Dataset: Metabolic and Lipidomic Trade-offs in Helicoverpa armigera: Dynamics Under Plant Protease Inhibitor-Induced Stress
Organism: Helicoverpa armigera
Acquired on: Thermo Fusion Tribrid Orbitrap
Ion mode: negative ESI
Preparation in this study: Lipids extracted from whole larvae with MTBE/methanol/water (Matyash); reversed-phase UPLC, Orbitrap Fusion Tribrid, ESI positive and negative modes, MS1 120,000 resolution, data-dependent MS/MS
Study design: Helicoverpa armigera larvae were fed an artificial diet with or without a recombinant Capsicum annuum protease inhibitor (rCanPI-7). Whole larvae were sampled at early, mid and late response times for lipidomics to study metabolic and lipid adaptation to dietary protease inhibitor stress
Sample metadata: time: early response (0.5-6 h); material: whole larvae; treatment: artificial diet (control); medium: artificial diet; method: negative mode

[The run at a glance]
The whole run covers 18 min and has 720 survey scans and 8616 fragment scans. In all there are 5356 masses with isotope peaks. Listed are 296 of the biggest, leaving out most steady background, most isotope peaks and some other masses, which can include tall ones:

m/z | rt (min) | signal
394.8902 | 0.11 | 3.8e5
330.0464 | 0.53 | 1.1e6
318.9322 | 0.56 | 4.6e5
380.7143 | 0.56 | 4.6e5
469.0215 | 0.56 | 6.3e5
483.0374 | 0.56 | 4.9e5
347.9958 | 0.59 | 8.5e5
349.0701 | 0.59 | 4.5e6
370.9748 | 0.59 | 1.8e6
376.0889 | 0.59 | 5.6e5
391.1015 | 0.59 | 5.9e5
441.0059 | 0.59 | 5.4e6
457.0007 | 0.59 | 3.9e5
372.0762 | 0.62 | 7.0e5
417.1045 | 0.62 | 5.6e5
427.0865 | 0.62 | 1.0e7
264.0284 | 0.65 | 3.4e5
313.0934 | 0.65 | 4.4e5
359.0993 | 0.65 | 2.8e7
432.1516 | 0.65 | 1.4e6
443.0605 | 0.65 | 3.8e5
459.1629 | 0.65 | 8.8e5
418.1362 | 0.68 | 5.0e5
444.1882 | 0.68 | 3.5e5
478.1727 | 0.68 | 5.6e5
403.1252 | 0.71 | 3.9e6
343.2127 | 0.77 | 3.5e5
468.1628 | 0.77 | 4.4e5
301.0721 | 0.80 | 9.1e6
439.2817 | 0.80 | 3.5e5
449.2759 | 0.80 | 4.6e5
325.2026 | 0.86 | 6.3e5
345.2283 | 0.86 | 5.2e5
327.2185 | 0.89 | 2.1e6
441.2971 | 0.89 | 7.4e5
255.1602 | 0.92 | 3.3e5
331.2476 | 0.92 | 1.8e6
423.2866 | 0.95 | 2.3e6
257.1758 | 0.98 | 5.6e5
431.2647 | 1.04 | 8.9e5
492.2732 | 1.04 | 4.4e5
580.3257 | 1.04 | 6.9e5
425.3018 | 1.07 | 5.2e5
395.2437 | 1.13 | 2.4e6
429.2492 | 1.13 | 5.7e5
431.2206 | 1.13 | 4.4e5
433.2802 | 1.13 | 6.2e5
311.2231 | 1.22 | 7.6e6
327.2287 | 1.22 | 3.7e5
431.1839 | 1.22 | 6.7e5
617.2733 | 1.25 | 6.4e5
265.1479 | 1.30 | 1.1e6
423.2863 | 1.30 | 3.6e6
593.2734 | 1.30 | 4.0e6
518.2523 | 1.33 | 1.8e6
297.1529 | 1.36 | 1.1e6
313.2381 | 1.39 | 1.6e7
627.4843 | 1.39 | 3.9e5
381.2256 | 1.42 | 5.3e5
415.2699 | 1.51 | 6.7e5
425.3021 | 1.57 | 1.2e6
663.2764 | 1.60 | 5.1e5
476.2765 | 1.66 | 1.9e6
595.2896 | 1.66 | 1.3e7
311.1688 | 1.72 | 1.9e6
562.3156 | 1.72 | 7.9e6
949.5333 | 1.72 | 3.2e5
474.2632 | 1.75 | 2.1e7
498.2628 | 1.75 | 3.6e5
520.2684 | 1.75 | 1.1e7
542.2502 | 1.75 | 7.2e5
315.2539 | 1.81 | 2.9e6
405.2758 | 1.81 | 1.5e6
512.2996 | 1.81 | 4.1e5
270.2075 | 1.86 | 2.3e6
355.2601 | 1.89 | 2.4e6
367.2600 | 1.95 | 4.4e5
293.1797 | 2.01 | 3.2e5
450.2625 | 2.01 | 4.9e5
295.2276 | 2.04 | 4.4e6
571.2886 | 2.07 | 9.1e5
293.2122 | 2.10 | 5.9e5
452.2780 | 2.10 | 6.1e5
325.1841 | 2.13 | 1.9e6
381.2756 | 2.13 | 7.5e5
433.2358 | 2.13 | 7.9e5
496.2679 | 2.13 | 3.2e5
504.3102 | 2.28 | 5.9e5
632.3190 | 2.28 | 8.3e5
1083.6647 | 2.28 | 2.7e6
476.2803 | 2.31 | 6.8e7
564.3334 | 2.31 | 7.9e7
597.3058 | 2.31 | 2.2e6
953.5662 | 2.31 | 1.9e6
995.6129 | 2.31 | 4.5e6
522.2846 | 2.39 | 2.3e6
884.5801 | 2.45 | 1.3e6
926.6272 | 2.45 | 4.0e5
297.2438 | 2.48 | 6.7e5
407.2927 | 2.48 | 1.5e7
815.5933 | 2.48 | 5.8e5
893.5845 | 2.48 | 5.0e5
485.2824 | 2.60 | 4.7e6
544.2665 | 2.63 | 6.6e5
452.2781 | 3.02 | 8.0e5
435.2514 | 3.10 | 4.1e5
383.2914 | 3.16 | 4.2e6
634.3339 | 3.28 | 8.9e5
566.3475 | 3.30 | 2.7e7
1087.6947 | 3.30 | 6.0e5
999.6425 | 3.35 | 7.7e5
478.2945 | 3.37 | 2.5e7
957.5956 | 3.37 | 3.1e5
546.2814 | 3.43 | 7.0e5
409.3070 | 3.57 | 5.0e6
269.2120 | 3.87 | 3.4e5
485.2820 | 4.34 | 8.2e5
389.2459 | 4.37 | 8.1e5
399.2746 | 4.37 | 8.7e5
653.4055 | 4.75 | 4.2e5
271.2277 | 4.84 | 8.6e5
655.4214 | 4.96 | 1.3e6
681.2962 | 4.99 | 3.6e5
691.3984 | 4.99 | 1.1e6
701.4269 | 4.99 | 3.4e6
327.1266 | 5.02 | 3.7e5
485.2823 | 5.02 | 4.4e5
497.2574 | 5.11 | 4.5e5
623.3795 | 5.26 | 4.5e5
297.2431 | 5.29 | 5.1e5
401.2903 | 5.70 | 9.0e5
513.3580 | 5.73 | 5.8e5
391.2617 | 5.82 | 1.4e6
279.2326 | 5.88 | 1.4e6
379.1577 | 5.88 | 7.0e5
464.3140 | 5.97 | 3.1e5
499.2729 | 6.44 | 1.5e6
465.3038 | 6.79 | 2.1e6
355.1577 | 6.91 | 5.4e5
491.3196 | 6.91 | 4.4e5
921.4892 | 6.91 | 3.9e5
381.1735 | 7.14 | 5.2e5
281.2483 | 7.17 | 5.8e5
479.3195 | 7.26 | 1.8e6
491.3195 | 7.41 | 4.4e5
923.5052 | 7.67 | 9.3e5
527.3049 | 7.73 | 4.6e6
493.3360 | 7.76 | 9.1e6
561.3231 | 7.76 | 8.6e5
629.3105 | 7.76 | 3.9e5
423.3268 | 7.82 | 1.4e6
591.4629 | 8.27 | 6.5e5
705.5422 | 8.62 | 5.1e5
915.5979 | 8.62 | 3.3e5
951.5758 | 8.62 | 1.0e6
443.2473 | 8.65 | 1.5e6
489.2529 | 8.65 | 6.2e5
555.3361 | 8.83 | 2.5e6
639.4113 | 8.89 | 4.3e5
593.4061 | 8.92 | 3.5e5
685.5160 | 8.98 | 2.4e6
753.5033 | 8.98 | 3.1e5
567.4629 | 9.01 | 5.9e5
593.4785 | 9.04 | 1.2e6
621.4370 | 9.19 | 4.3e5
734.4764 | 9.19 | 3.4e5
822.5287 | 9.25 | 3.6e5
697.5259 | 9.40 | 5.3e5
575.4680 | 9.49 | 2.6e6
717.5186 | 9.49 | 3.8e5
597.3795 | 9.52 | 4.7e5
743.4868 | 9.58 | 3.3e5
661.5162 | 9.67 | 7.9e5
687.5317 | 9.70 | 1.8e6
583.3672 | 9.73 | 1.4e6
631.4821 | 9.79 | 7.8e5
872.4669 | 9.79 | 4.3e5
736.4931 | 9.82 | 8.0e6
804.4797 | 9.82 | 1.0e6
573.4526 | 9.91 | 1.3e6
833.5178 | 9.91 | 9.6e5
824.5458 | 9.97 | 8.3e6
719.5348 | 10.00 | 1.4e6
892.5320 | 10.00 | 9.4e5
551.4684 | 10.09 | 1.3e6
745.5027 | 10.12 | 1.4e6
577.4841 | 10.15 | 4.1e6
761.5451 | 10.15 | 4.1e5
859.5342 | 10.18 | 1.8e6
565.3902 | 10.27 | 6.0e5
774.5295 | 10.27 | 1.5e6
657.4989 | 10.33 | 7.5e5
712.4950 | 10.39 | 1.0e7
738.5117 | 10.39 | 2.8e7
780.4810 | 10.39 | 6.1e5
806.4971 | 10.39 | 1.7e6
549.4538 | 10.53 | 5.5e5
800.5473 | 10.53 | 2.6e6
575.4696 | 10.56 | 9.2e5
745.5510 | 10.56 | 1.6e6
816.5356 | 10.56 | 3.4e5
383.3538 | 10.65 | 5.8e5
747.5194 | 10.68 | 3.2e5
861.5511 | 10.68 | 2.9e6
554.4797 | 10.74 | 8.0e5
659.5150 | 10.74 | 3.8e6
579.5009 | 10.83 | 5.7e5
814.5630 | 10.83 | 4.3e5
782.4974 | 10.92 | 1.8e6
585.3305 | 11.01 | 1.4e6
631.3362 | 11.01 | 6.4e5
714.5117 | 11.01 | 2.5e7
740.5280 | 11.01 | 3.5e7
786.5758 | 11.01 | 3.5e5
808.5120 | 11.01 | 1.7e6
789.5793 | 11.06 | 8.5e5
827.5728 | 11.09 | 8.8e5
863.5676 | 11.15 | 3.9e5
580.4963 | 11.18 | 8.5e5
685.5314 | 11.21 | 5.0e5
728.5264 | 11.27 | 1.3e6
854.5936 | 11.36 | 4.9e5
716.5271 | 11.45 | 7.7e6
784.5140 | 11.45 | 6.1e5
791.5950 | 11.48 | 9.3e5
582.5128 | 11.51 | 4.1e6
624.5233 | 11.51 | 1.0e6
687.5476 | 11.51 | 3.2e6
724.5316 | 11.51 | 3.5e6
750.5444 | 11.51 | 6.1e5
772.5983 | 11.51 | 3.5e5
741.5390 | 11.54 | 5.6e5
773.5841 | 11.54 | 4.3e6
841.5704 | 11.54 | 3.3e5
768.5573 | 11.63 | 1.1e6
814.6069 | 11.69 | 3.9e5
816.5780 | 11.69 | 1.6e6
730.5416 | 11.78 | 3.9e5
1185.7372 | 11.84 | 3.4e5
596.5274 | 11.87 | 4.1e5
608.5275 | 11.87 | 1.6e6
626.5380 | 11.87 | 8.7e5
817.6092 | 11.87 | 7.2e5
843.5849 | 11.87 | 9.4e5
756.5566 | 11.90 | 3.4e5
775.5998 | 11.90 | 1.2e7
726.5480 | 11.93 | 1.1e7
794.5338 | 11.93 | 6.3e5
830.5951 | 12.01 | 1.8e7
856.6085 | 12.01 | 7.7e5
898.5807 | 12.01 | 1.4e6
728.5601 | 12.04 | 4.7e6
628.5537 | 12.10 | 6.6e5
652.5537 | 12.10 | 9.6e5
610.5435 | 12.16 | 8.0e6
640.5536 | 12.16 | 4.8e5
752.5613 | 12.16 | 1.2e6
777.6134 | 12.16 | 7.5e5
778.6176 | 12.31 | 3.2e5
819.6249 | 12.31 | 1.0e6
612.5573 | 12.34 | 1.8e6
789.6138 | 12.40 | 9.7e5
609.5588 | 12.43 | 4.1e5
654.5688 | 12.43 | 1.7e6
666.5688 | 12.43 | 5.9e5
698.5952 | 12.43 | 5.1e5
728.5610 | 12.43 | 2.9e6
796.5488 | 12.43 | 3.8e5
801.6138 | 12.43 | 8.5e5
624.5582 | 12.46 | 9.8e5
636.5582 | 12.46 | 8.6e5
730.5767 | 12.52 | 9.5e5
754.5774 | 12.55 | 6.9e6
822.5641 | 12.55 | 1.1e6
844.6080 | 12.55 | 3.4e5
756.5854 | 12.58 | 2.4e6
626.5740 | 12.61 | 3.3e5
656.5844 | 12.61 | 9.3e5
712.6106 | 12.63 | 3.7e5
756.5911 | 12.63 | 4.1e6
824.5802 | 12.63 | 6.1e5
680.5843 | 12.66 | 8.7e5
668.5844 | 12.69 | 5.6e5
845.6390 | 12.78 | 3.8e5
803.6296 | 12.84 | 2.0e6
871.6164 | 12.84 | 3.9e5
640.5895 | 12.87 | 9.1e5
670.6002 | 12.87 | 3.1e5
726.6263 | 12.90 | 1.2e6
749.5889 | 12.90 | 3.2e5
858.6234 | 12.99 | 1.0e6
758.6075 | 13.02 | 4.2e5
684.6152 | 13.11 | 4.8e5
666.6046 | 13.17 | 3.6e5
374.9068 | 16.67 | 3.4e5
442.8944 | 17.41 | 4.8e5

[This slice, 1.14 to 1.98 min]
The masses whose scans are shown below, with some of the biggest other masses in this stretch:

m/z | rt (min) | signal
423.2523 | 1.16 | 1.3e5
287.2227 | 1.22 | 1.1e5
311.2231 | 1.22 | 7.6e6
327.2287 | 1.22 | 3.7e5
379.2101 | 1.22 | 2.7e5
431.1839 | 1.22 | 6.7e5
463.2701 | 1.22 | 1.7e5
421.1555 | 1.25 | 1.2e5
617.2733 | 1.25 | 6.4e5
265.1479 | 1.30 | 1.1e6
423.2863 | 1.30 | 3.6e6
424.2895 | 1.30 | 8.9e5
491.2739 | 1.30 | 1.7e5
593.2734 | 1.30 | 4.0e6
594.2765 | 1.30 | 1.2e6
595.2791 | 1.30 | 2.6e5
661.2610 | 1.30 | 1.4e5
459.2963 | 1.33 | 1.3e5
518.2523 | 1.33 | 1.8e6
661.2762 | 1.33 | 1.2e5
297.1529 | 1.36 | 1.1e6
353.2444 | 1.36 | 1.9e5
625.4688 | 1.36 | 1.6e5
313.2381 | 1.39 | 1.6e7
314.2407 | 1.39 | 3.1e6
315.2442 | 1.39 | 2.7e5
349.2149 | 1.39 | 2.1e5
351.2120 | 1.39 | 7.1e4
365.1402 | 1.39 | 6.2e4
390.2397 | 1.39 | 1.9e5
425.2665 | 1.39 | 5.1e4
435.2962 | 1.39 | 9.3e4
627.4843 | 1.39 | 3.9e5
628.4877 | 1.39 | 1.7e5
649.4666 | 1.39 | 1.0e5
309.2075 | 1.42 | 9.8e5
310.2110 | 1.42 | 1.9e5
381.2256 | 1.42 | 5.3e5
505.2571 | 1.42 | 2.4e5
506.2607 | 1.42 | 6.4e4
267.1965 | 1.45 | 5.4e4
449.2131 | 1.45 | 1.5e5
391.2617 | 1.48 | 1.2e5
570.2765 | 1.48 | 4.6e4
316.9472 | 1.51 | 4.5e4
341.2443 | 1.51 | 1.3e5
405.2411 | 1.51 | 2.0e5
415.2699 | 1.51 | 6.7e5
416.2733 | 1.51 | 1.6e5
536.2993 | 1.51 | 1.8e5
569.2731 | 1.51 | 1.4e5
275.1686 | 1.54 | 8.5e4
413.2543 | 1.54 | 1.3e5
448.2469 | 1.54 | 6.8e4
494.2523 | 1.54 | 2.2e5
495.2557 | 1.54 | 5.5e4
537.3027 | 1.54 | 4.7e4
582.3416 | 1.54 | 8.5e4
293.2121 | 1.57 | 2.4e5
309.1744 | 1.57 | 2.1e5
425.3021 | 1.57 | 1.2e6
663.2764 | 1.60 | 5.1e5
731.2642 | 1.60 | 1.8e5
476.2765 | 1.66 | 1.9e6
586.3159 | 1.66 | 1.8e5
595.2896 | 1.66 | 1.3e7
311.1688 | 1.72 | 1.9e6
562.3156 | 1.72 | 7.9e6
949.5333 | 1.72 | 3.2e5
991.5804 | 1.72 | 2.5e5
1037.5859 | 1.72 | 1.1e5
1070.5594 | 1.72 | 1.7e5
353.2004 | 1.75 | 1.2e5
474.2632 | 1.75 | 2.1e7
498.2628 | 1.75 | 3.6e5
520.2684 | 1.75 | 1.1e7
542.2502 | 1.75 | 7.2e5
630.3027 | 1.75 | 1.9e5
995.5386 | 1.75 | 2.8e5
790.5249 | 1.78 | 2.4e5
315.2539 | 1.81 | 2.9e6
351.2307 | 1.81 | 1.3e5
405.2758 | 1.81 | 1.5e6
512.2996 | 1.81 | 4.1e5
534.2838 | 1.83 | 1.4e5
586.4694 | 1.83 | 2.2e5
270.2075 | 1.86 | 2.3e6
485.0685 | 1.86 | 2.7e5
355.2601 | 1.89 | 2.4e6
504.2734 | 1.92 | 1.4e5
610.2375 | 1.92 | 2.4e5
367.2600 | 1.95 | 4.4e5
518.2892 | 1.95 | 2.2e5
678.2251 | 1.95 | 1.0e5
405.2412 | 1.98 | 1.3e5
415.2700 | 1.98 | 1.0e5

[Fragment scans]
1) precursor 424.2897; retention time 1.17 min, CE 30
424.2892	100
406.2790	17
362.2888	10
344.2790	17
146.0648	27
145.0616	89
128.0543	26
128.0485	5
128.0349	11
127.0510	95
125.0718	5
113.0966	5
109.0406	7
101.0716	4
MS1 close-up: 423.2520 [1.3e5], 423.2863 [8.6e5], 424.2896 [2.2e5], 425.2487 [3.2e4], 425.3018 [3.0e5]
Ion C23H39N2O5-, likely [M-H]- of C23H40N2O5; structure open. Confidence 0.92. Likely class: Carboxylic acids and derivatives. What was isolated is the M+1 isotope of that ion.

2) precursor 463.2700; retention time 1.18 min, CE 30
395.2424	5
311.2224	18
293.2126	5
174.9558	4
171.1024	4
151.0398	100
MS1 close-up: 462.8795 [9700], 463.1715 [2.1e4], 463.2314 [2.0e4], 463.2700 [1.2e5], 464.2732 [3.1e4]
Ion C26H39O7-, likely [M-H]- of C26H40O7; structure open. Confidence 0.85.
Peak formulas, by exact mass:
m/z 395.2424 C22H35O6- (loss of C4H4O)
m/z 311.2224 C18H31O4-
m/z 293.2126 C18H29O3-
m/z 171.1024 C9H15O3-
m/z 151.0398 C8H7O3-

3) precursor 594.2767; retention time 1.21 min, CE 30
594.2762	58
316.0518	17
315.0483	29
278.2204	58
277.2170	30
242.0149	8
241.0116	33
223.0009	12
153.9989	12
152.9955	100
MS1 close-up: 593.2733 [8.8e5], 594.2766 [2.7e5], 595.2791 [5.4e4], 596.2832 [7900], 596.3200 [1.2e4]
Composition C27H46O12P-; not identified further. Confidence 0.98. Likely class: Glycerophospholipids. What was isolated is the M+1 isotope of that ion.

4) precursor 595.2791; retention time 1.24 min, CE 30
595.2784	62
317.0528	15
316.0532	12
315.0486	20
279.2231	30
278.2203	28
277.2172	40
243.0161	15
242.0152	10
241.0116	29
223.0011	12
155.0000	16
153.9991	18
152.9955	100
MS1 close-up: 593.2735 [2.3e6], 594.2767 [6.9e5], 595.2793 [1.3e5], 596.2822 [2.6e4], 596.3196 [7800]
Probably LPI 18:3, C27H47O12P, as [M-H]-. What was isolated is the M+2 isotope of that ion. Confidence 0.73.

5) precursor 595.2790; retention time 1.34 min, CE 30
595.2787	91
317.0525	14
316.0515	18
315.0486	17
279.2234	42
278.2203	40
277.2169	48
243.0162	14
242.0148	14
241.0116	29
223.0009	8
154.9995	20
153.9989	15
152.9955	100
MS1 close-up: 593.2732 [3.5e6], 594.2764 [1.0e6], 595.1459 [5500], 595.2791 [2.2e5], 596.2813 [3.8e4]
Tentatively the lipid LPI 18:3 (C27H47O12P, [M-H]-). What was isolated is the M+2 isotope of that ion. Confidence 0.67.

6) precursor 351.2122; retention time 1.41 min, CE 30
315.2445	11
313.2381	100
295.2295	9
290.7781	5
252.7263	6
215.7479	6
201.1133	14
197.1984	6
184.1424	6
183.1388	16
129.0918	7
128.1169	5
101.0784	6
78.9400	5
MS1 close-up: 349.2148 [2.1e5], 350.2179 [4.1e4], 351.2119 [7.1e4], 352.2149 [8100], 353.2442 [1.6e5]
Ion formula probably C18H34ClO4-. What was isolated is the M+2 isotope of that ion. Confidence 0.63.

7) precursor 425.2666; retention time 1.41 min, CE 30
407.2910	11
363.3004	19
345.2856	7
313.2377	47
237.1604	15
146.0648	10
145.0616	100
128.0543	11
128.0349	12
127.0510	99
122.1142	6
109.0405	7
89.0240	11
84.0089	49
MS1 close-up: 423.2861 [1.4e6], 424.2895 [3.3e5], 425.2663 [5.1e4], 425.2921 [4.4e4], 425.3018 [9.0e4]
Ion formula probably C22H37N2O6-. Confidence 0.51. The spectrum may be mixed.
Peak formulas, by exact mass:
m/z 313.2377 C18H33O4-
m/z 237.1604 C13H21N2O2-
m/z 145.0616 C5H9N2O3-
m/z 128.0349 C5H6NO3-
m/z 127.0510 C5H7N2O2-
m/z 109.0405 C5H5N2O-
m/z 89.0240 C3H5O3-
m/z 84.0089 C3H2NO2-

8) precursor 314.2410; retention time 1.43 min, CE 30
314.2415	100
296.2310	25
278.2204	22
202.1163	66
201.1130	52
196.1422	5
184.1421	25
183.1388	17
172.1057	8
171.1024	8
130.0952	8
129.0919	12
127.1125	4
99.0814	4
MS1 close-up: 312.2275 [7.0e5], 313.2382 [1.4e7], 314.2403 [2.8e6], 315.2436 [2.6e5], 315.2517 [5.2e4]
Composition C18H33O4-; not identified further. What was isolated is the M+1 isotope of that ion.

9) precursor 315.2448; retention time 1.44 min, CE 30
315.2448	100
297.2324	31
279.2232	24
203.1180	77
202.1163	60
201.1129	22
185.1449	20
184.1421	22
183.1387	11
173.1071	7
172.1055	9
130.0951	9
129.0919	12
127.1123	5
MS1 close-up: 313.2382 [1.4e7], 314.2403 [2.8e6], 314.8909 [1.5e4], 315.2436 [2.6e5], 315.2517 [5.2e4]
Ion formula probably C18H33O4-. What was isolated is the M+2 isotope of that ion.

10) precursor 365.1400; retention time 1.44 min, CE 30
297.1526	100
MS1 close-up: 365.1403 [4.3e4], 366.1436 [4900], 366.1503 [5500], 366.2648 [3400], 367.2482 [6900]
Ion C17H26NaO5S-, likely [M-H+HCOONa]- of C16H26O3S; structure open. Another ion of the same compound would help confirm this. Confidence 0.73.
Peak formulas, by exact mass:
m/z 297.1526 C16H25O3S- (loss of CHNaO2)

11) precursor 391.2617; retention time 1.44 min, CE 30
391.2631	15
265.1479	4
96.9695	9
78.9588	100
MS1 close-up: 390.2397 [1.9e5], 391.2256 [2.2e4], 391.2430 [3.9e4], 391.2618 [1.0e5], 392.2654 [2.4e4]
Ion formula probably C20H40O5P-. Confidence 0.75.
Peak formulas, by exact mass:
m/z 391.2631 precursor
m/z 96.9695 H2O4P-
m/z 78.9588 O3P-
Ranked candidates for C20H41O5P [M-H]-:
(5-pentadecyloxolan-2-yl)methyl dihydrogen phosphate, CCCCCCCCCCCCCCCC1CCC(COP(=O)(O)O)O1, p=0.14
2-[(Z)-octadec-9-enoxy]ethyl dihydrogen phosphate, CCCCCCCCC=CCCCCCCCCOCCOP(=O)(O)O, p=0.06
CCCCCCCCCCCCCC=CC(O)C(C)(C)COP(=O)(O)O, p=0.04
not listed, p=0.76

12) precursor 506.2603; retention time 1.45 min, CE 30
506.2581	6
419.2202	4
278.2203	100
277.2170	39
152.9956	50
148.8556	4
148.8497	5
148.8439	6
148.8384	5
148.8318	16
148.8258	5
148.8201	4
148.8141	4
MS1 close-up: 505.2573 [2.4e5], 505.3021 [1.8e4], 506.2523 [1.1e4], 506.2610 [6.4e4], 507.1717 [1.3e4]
Composition C24H42O9P-; not identified further. What was isolated is the M+1 isotope of that ion.

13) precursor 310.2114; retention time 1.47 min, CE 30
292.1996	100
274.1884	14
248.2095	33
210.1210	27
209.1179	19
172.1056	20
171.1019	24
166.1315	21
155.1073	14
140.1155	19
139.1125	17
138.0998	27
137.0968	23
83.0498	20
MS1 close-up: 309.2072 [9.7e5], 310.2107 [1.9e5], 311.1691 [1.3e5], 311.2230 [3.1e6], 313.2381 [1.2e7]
Composition C18H29O4-; not identified further. What was isolated is the M+1 isotope of that ion.

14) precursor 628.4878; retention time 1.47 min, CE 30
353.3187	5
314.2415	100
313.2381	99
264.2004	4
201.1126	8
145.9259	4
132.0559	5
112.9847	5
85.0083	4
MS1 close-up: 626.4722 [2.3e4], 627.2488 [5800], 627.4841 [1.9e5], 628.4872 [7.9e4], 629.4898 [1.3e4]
Composition C36H67O8-; not identified further. What was isolated is the M+1 isotope of that ion.

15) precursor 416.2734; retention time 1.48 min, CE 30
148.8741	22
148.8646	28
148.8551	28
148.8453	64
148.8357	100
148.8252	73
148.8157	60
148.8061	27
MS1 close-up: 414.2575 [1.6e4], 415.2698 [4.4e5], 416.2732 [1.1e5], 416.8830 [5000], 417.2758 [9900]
Ion formula probably C22H39O7-. What was isolated is the M+1 isotope of that ion.

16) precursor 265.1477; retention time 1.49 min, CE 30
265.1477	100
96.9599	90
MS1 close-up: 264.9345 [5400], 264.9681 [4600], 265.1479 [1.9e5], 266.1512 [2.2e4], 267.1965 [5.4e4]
[M-H]- of C12H26O4S; a weak lead is Dodecyl sulfate, CCCCCCCCCCCCOS(=O)(=O)O or something close to it. Confidence 0.52. Likely class: Organic sulfuric acids and derivatives.
Peak formulas, by exact mass:
m/z 265.1477 precursor
m/z 96.9599 HO4S-

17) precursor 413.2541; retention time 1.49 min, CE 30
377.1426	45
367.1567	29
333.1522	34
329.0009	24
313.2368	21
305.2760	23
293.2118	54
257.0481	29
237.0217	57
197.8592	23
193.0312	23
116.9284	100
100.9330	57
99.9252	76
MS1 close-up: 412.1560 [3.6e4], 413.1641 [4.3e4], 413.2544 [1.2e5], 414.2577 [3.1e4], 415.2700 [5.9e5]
Ion formula probably C22H37O7-. A better scan would help confirm this. Some main peaks are unassigned, so the spectrum may be mixed.

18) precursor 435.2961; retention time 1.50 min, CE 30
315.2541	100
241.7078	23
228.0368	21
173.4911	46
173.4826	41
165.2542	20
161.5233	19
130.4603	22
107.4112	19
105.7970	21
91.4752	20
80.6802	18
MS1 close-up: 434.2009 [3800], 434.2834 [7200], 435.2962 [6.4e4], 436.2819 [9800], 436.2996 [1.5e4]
Ion formula probably C22H43O8-. A better scan would help confirm this. Some main peaks are unassigned, so the spectrum may be mixed.

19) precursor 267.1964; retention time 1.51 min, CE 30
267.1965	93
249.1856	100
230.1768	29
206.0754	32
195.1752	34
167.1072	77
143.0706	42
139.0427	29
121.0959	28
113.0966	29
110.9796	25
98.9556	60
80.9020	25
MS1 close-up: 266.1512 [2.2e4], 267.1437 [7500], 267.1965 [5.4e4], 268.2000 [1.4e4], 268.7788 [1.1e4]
Tentatively the lipid FA 16:2;O (C16H28O3, [M-H]-). A better scan would help confirm this. Confidence 0.63.
Peak formulas, by exact mass:
m/z 267.1965 precursor
m/z 249.1856 C16H25O2- (loss of H2O)
m/z 195.1752 C13H23O- (loss of C3H4O2)
m/z 167.1072 C10H15O2-
m/z 143.0706 C7H11O3-
m/z 113.0966 C7H13O-

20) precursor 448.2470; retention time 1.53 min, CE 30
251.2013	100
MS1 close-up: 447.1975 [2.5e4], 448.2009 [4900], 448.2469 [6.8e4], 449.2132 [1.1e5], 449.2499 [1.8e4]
Lipid: LPE 16:2 (C21H40NO7P, [M-H]-).
Peak formulas, by exact mass:
m/z 251.2013 C16H27O2-

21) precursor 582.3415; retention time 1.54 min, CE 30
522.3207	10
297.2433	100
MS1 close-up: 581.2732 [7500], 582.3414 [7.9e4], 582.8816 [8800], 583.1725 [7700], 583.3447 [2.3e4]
Tentatively the lipid LPC 18:1;O (C26H52NO8P, [M+HCOO]-). Confidence 0.66.
Peak formulas, by exact mass:
m/z 522.3207 C25H49NO8P- (loss of C2H4O2)
m/z 297.2433 C18H33O3-

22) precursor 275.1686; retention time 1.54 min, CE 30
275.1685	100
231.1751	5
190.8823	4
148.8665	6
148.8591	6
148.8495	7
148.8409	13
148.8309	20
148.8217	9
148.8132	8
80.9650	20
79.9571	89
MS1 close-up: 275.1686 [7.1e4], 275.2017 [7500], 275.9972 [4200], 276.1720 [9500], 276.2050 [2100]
[M-H]- of C14H28O3S; a weak lead is tetradec-1-ene-1-sulfonic acid, CCCCCCCCCCCCC=CS(=O)(=O)O or something close to it. Confidence 0.51. Likely class: Organic sulfonic acids and derivatives. A better scan would help confirm this.
Peak formulas, by exact mass:
m/z 275.1685 precursor
m/z 80.9650 HO3S-
Ranked candidates for C14H28O3S [M-H]-:
tetradec-1-ene-1-sulfonic acid, CCCCCCCCCCCCC=CS(=O)(=O)O, p=0.40
not listed, p=0.60

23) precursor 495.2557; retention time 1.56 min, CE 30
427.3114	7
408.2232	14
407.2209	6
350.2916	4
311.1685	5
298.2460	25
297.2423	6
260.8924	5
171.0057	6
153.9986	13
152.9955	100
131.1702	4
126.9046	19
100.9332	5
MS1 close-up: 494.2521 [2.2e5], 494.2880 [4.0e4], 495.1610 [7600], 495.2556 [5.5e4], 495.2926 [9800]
Composition C22H41NO9P-; not identified further. Confidence 0.98. Likely class: Glycerophospholipids. What was isolated is the M+1 isotope of that ion.

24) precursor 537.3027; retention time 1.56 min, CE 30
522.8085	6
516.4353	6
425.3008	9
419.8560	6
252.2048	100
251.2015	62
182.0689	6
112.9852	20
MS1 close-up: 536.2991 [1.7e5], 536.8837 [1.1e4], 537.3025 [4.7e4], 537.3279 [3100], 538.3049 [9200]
Composition C25H47NO9P-; not identified further. What was isolated is the M+1 isotope of that ion.

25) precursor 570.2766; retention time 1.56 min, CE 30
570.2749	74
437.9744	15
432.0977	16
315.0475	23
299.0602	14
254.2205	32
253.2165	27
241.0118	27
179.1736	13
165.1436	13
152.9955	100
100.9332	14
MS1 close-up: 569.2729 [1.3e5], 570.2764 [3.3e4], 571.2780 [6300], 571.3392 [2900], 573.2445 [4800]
Composition C25H46O12P-; not identified further. Confidence 0.91. Likely class: Glycerophospholipids. What was isolated is the M+1 isotope of that ion.

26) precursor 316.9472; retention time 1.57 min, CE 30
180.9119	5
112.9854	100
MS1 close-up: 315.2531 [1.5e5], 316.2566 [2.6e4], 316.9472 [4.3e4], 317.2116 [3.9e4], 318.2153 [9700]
Likely inorganic or metal-containing ion. Confidence 0.65.

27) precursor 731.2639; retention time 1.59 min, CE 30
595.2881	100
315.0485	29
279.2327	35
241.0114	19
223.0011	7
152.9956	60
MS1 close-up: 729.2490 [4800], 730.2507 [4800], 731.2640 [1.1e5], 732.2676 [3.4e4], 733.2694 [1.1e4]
Ion formula probably C31H47F3O14P-. Another ion of the same compound would help confirm this. Confidence 0.85.

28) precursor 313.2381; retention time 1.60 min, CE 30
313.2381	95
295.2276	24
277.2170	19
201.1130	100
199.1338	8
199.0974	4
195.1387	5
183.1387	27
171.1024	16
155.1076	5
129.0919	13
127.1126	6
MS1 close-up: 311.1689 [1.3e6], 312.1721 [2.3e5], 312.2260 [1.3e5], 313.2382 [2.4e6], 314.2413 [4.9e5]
Composition C18H33O4-; not identified further. Confidence 1.00. Likely class: Fatty Acyls. Possibly formed in the source.
Peak formulas, by exact mass:
m/z 313.2381 precursor
m/z 295.2276 C18H31O3- (loss of H2O)
m/z 277.2170 C18H29O2- (loss of 2 H2O)
m/z 201.1130 C10H17O4-
m/z 199.1338 C11H19O3-
m/z 199.0974 C10H15O4-
m/z 195.1387 C12H19O2-
m/z 183.1387 C11H19O2-
m/z 171.1024 C9H15O3-
m/z 155.1076 C9H15O2-
m/z 129.0919 C7H13O2-
m/z 127.1126 C8H15O-

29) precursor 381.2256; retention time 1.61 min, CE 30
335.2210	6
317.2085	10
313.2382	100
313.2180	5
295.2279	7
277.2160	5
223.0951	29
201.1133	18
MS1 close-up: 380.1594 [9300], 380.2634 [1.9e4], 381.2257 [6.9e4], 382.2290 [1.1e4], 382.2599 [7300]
Appears at about the same time as scan 28, and together they fit one molecule, C18H34O4, as [M-H]- there and [M-H+HCOONa]- here. The ion is then C19H34NaO6-.
Peak formulas, by exact mass:
m/z 335.2210 C18H32NaO4- (loss of CH2O2)
m/z 317.2085 C18H30NaO3- (loss of CH2O2 + H2O)
m/z 313.2382 C18H33O4- (loss of CHNaO2)
m/z 295.2279 C18H31O3- (loss of CH3NaO3)
m/z 223.0951 C10H16NaO4-
m/z 201.1133 C10H17O4-

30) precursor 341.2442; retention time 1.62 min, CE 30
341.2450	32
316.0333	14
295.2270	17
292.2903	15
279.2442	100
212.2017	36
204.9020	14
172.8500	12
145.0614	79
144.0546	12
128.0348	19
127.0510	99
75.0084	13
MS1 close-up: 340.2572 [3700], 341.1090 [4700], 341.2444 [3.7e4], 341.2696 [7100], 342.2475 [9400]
Ion C18H33N2O4-, likely [M-H]- of C18H34N2O4; structure open. Confidence 0.98. Likely class: Carboxylic acids and derivatives.
Peak formulas, by exact mass:
m/z 341.2450 precursor
m/z 279.2442 C17H31N2O- (loss of CH2O3)
m/z 212.2017 C13H26NO-
m/z 145.0614 C5H9N2O3-
m/z 128.0348 C5H6NO3-
m/z 127.0510 C5H7N2O2-
m/z 75.0084 C2H3O3-
Ranked candidates for C18H34N2O4 [M-H]-:
5-amino-5-oxo-2-(tridecanoylamino)pentanoic acid, CCCCCCCCCCCCC(=O)NC(CCC(N)=O)C(=O)O (in silico), p=0.15
not listed, p=0.85

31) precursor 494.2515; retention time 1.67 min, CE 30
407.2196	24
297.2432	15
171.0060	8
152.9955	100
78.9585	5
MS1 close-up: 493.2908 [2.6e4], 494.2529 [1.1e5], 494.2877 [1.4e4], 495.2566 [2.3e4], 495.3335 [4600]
Comes out with scan 20, and together they fit one molecule, C21H40NO7P, as [M-H]- there and [M+HCOO]- here. The ion is then C22H41NO9P-.
Peak formulas, by exact mass:
m/z 407.2196 C19H36O7P- (loss of C3H5NO2)
m/z 297.2432 C18H33O3-
m/z 171.0060 C3H8O6P-
m/z 152.9955 C3H6O5P-
m/z 78.9585 O3P-

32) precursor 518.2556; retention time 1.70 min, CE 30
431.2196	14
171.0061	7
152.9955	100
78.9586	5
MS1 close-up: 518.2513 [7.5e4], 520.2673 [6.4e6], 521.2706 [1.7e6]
[M-H]- of LPS 18:3, C24H42NO9P. Confidence 0.96.
Peak formulas, by exact mass:
m/z 431.2196 C21H36O7P- (loss of C3H5NO2)
m/z 171.0061 C3H8O6P-
m/z 152.9955 C3H6O5P-
m/z 78.9586 O3P-

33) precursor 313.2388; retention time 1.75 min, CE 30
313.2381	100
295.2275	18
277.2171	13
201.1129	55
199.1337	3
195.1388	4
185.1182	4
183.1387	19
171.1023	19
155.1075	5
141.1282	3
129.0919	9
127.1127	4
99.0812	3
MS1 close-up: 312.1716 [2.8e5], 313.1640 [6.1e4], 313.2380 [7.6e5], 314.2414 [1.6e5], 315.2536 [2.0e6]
Ion C18H33O4-, likely [M-H]- of C18H34O4; structure open. Confidence 1.00. Likely class: Fatty Acyls.
Peak formulas, by exact mass:
m/z 313.2381 precursor
m/z 295.2275 C18H31O3- (loss of H2O)
m/z 277.2171 C18H29O2- (loss of 2 H2O)
m/z 201.1129 C10H17O4-
m/z 199.1337 C11H19O3-
m/z 195.1388 C12H19O2-
m/z 185.1182 C10H17O3-
m/z 183.1387 C11H19O2-
m/z 171.1023 C9H15O3-
m/z 155.1075 C9H15O2-
m/z 141.1282 C9H17O-
m/z 129.0919 C7H13O2-
m/z 127.1127 C8H15O-
m/z 99.0812 C6H11O-

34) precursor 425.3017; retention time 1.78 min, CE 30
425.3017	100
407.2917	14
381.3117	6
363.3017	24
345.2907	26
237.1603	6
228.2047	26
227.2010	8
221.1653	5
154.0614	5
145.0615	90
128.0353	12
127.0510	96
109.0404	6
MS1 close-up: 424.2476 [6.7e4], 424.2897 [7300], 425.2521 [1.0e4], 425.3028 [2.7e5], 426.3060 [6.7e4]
Ion C23H41N2O5-, likely [M-H]- of C23H42N2O5; structure open. Confidence 0.99. Likely class: Carboxylic acids and derivatives.
Peak formulas, by exact mass:
m/z 425.3017 precursor
m/z 407.2917 C23H39N2O4- (loss of H2O)
m/z 381.3117 C22H41N2O3- (loss of CO2)
m/z 363.3017 C22H39N2O2- (loss of CH2O3)
m/z 345.2907 C22H37N2O- (loss of CH4O4)
m/z 237.1603 C13H21N2O2-
m/z 227.2010 C14H27O2-
m/z 221.1653 C13H21N2O-
m/z 145.0615 C5H9N2O3-
m/z 128.0353 C5H6NO3-
m/z 127.0510 C5H7N2O2-
m/z 109.0404 C5H5N2O-
Ranked candidates for C23H42N2O5 [M-H]-:
CCCCCCCCC1OC1CCCCCCCC(=O)NC(CCC(N)=O)C(=O)O (in silico), p=0.06
not listed, p=0.94

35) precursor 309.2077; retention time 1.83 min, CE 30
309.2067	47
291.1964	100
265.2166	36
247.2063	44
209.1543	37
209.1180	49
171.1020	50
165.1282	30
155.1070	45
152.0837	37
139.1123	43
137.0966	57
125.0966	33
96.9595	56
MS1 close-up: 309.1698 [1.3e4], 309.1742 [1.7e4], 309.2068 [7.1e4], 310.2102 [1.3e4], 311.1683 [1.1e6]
Composition C18H29O4-; not identified further. Confidence 1.00.
Peak formulas, by exact mass:
m/z 309.2067 precursor
m/z 291.1964 C18H27O3- (loss of H2O)
m/z 265.2166 C17H29O2- (loss of CO2)
m/z 247.2063 C17H27O- (loss of CH2O3)
m/z 209.1543 C13H21O2-
m/z 209.1180 C12H17O3-
m/z 171.1020 C9H15O3-
m/z 165.1282 C11H17O-
m/z 155.1070 C9H15O2-
m/z 152.0837 C9H12O2-•
m/z 139.1123 C9H15O-
m/z 137.0966 C9H13O-
m/z 125.0966 C8H13O-

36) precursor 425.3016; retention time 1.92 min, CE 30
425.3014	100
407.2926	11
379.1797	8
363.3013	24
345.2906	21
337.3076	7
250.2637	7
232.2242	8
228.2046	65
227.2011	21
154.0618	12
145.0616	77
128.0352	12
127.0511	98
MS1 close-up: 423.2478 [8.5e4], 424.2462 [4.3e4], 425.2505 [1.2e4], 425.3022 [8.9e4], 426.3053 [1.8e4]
Ion C23H41N2O5-, likely [M-H]- of C23H42N2O5; structure open. Confidence 0.98. Likely class: Carboxylic acids and derivatives.
Peak formulas, by exact mass:
m/z 425.3014 precursor
m/z 407.2926 C23H39N2O4- (loss of H2O)
m/z 363.3013 C22H39N2O2- (loss of CH2O3)
m/z 345.2906 C22H37N2O- (loss of CH4O4)
m/z 227.2011 C14H27O2-
m/z 145.0616 C5H9N2O3-
m/z 128.0352 C5H6NO3-
m/z 127.0511 C5H7N2O2-
Ranked candidates for C23H42N2O5 [M-H]-:
CCCCCCCCC1OC1CCCCCCCC(=O)NC(CCC(N)=O)C(=O)O (in silico), p=0.06
not listed, p=0.94

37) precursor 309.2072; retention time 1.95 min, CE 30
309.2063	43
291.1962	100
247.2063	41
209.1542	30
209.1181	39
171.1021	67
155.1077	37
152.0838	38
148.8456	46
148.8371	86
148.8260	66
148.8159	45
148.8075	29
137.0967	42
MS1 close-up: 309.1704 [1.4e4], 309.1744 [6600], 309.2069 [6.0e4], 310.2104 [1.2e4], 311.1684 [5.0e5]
Composition C18H29O4-; not identified further. Confidence 1.00. Likely class: Fatty Acyls.
Peak formulas, by exact mass:
m/z 309.2063 precursor
m/z 291.1962 C18H27O3- (loss of H2O)
m/z 247.2063 C17H27O- (loss of CH2O3)
m/z 209.1542 C13H21O2-
m/z 209.1181 C12H17O3-
m/z 171.1021 C9H15O3-
m/z 155.1077 C9H15O2-
m/z 152.0838 C9H12O2-•
m/z 137.0967 C9H13O-

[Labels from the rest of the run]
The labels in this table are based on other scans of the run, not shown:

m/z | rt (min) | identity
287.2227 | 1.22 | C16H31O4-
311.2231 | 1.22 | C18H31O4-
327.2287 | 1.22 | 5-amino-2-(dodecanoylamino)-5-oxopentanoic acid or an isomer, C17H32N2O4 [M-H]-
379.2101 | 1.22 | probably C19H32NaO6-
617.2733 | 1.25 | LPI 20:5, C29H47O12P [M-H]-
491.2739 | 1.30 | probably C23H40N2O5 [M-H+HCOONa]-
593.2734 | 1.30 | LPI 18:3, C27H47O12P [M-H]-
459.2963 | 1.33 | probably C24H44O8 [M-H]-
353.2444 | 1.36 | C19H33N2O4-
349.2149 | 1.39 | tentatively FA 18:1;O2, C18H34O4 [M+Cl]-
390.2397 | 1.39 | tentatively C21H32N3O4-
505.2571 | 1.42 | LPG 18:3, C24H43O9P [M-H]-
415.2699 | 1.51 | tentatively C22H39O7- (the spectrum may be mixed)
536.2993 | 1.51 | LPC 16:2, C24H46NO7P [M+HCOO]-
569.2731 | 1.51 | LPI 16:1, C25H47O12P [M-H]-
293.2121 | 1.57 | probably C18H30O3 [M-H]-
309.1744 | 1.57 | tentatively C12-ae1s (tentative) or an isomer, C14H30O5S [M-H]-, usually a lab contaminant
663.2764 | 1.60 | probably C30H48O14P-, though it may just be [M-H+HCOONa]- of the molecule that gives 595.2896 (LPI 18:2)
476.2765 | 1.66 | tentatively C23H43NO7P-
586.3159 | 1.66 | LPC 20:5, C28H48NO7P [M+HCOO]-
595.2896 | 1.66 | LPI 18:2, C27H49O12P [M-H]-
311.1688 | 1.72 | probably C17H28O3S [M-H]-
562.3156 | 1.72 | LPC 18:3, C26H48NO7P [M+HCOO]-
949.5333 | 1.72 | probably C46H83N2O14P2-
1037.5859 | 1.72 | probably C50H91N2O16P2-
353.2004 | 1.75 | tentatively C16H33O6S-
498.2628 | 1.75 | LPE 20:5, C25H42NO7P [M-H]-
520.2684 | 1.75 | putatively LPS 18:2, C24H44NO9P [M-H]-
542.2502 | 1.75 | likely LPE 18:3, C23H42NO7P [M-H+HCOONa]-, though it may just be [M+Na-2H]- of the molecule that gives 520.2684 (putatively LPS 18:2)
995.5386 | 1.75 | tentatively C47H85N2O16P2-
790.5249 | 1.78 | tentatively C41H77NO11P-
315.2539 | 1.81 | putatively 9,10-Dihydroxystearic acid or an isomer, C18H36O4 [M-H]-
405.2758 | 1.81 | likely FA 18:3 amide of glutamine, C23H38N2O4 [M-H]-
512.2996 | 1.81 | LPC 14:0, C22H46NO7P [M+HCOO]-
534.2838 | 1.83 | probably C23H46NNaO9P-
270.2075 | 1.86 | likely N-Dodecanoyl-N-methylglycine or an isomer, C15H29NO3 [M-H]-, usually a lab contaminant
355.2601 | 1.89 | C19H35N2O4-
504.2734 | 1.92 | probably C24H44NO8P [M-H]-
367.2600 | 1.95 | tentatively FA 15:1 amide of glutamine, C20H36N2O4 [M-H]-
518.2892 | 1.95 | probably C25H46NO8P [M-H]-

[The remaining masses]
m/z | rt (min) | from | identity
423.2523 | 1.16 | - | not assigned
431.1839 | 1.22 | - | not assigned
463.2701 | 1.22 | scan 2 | probably C26H40O7 [M-H]-
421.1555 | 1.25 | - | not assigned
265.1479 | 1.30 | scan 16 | tentatively Dodecyl sulfate or an isomer, C12H26O4S [M-H]-, usually a lab contaminant
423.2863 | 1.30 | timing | probably [M-H]- of the molecule that gives 491.2739 (C23H40N2O5)
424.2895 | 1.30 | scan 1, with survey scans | probably an isotope peak of 423.2863
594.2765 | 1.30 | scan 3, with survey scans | probably an isotope peak of 593.2734
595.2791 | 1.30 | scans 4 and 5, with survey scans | probably an isotope peak of 593.2734
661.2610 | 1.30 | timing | probably [M-H+HCOONa]- of the molecule that gives 593.2734 (LPI 18:3)
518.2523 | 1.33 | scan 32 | LPS 18:3, C24H42NO9P [M-H]-
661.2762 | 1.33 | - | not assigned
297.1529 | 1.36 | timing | probably [M-H]- of the molecule that gives 365.1402 (C16H26O3S)
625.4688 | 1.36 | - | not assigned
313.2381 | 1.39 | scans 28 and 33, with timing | probably [M-H]- of the molecule that gives 349.2149 (tentatively FA 18:1;O2)
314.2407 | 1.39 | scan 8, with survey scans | probably an isotope peak of 313.2381
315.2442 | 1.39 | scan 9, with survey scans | probably an isotope peak of 313.2381
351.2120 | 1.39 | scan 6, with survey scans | probably an isotope peak of 349.2149
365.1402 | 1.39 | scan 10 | probably C16H26O3S [M-H+HCOONa]-
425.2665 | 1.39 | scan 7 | tentatively C22H37N2O6- (the spectrum may be mixed)
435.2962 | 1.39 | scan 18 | tentatively C22H43O8- (the spectrum may be mixed)
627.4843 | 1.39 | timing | probably [2M-H]- of the molecule that gives 349.2149 (tentatively FA 18:1;O2)
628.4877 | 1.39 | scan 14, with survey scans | probably an isotope peak of 627.4843
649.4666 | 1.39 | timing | probably [2M+Na-2H]- of the molecule that gives 349.2149 (tentatively FA 18:1;O2)
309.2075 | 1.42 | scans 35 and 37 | C18H29O4-
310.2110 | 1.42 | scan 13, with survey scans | probably an isotope peak of 309.2075
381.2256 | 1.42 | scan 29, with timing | probably [M-H+HCOONa]- of the molecule that gives 349.2149 (tentatively FA 18:1;O2)
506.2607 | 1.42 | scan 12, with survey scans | probably an isotope peak of 505.2571
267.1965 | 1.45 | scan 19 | tentatively FA 16:2;O, C16H28O3 [M-H]-
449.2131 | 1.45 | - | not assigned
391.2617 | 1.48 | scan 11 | tentatively C20H40O5P-
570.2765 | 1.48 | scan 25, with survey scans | probably an isotope peak of 569.2731
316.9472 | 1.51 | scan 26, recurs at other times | probably an inorganic or metal-containing ion (perhaps background, or a peak's tail)
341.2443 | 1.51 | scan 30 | probably C18H34N2O4 [M-H]-
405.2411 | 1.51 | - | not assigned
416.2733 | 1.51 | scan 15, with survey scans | probably an isotope peak of 415.2699
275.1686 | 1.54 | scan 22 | tentatively tetradec-1-ene-1-sulfonic acid or an isomer, C14H28O3S [M-H]-, usually a lab contaminant
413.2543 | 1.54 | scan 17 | tentatively C22H37O7- (the spectrum may be mixed)
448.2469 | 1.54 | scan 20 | LPE 16:2, C21H40NO7P [M-H]-
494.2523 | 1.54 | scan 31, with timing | probably [M+HCOO]- of the molecule that gives 448.2469 (LPE 16:2)
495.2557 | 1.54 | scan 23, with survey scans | probably an isotope peak of 494.2523
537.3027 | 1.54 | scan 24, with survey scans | probably an isotope peak of 536.2993
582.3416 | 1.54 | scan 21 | tentatively LPC 18:1;O, C26H52NO8P [M+HCOO]-
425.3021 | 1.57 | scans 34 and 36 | probably C23H42N2O5 [M-H]-
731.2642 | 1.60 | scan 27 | tentatively C31H47F3O14P-
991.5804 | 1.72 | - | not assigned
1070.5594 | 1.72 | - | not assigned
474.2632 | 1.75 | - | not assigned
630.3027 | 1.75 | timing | probably [M+HCOO+HCOONa]- of the molecule that gives 562.3156 (LPC 18:3)
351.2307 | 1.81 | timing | probably [M+Cl]- of the molecule that gives 315.2539 (putatively 9,10-Dihydroxystearic acid or an isomer)
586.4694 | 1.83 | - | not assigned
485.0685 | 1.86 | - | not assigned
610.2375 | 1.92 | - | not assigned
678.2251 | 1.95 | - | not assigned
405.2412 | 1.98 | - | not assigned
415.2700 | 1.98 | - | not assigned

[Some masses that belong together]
- At 1.30 min, 2 masses probably come from one molecule, LPI 18:3 (C27H47O12P): 593.2734 [M-H]- and 661.2610 [M-H+HCOONa]-.
- At 1.30 min, 2 masses probably come from one molecule, C23H40N2O5: 491.2739 [M-H+HCOONa]- and 423.2863 [M-H]-.
- At 1.39 min, 5 masses probably come from one molecule, tentatively FA 18:1;O2 (C18H34O4): 349.2149 [M+Cl]-, 313.2381 [M-H]-, 381.2256 [M-H+HCOONa]-, 627.4843 [2M-H]- and 649.4666 [2M+Na-2H]-.
- At 1.39 min, 2 masses probably come from one molecule, C16H26O3S: 365.1402 [M-H+HCOONa]- and 297.1529 [M-H]-.
- At 1.54 min, 2 masses probably come from one molecule, LPE 16:2 (C21H40NO7P): 448.2469 [M-H]- and 494.2523 [M+HCOO]-.
- At 1.72 min, 2 masses probably come from one molecule, LPC 18:3 (C26H48NO7P): 562.3156 [M+HCOO]- and 630.3027 [M+HCOO+HCOONa]-.
- At 1.81 min, 2 masses probably come from one molecule, putatively 9,10-Dihydroxystearic acid or an isomer (C18H36O4): 315.2539 [M-H]- and 351.2307 [M+Cl]-.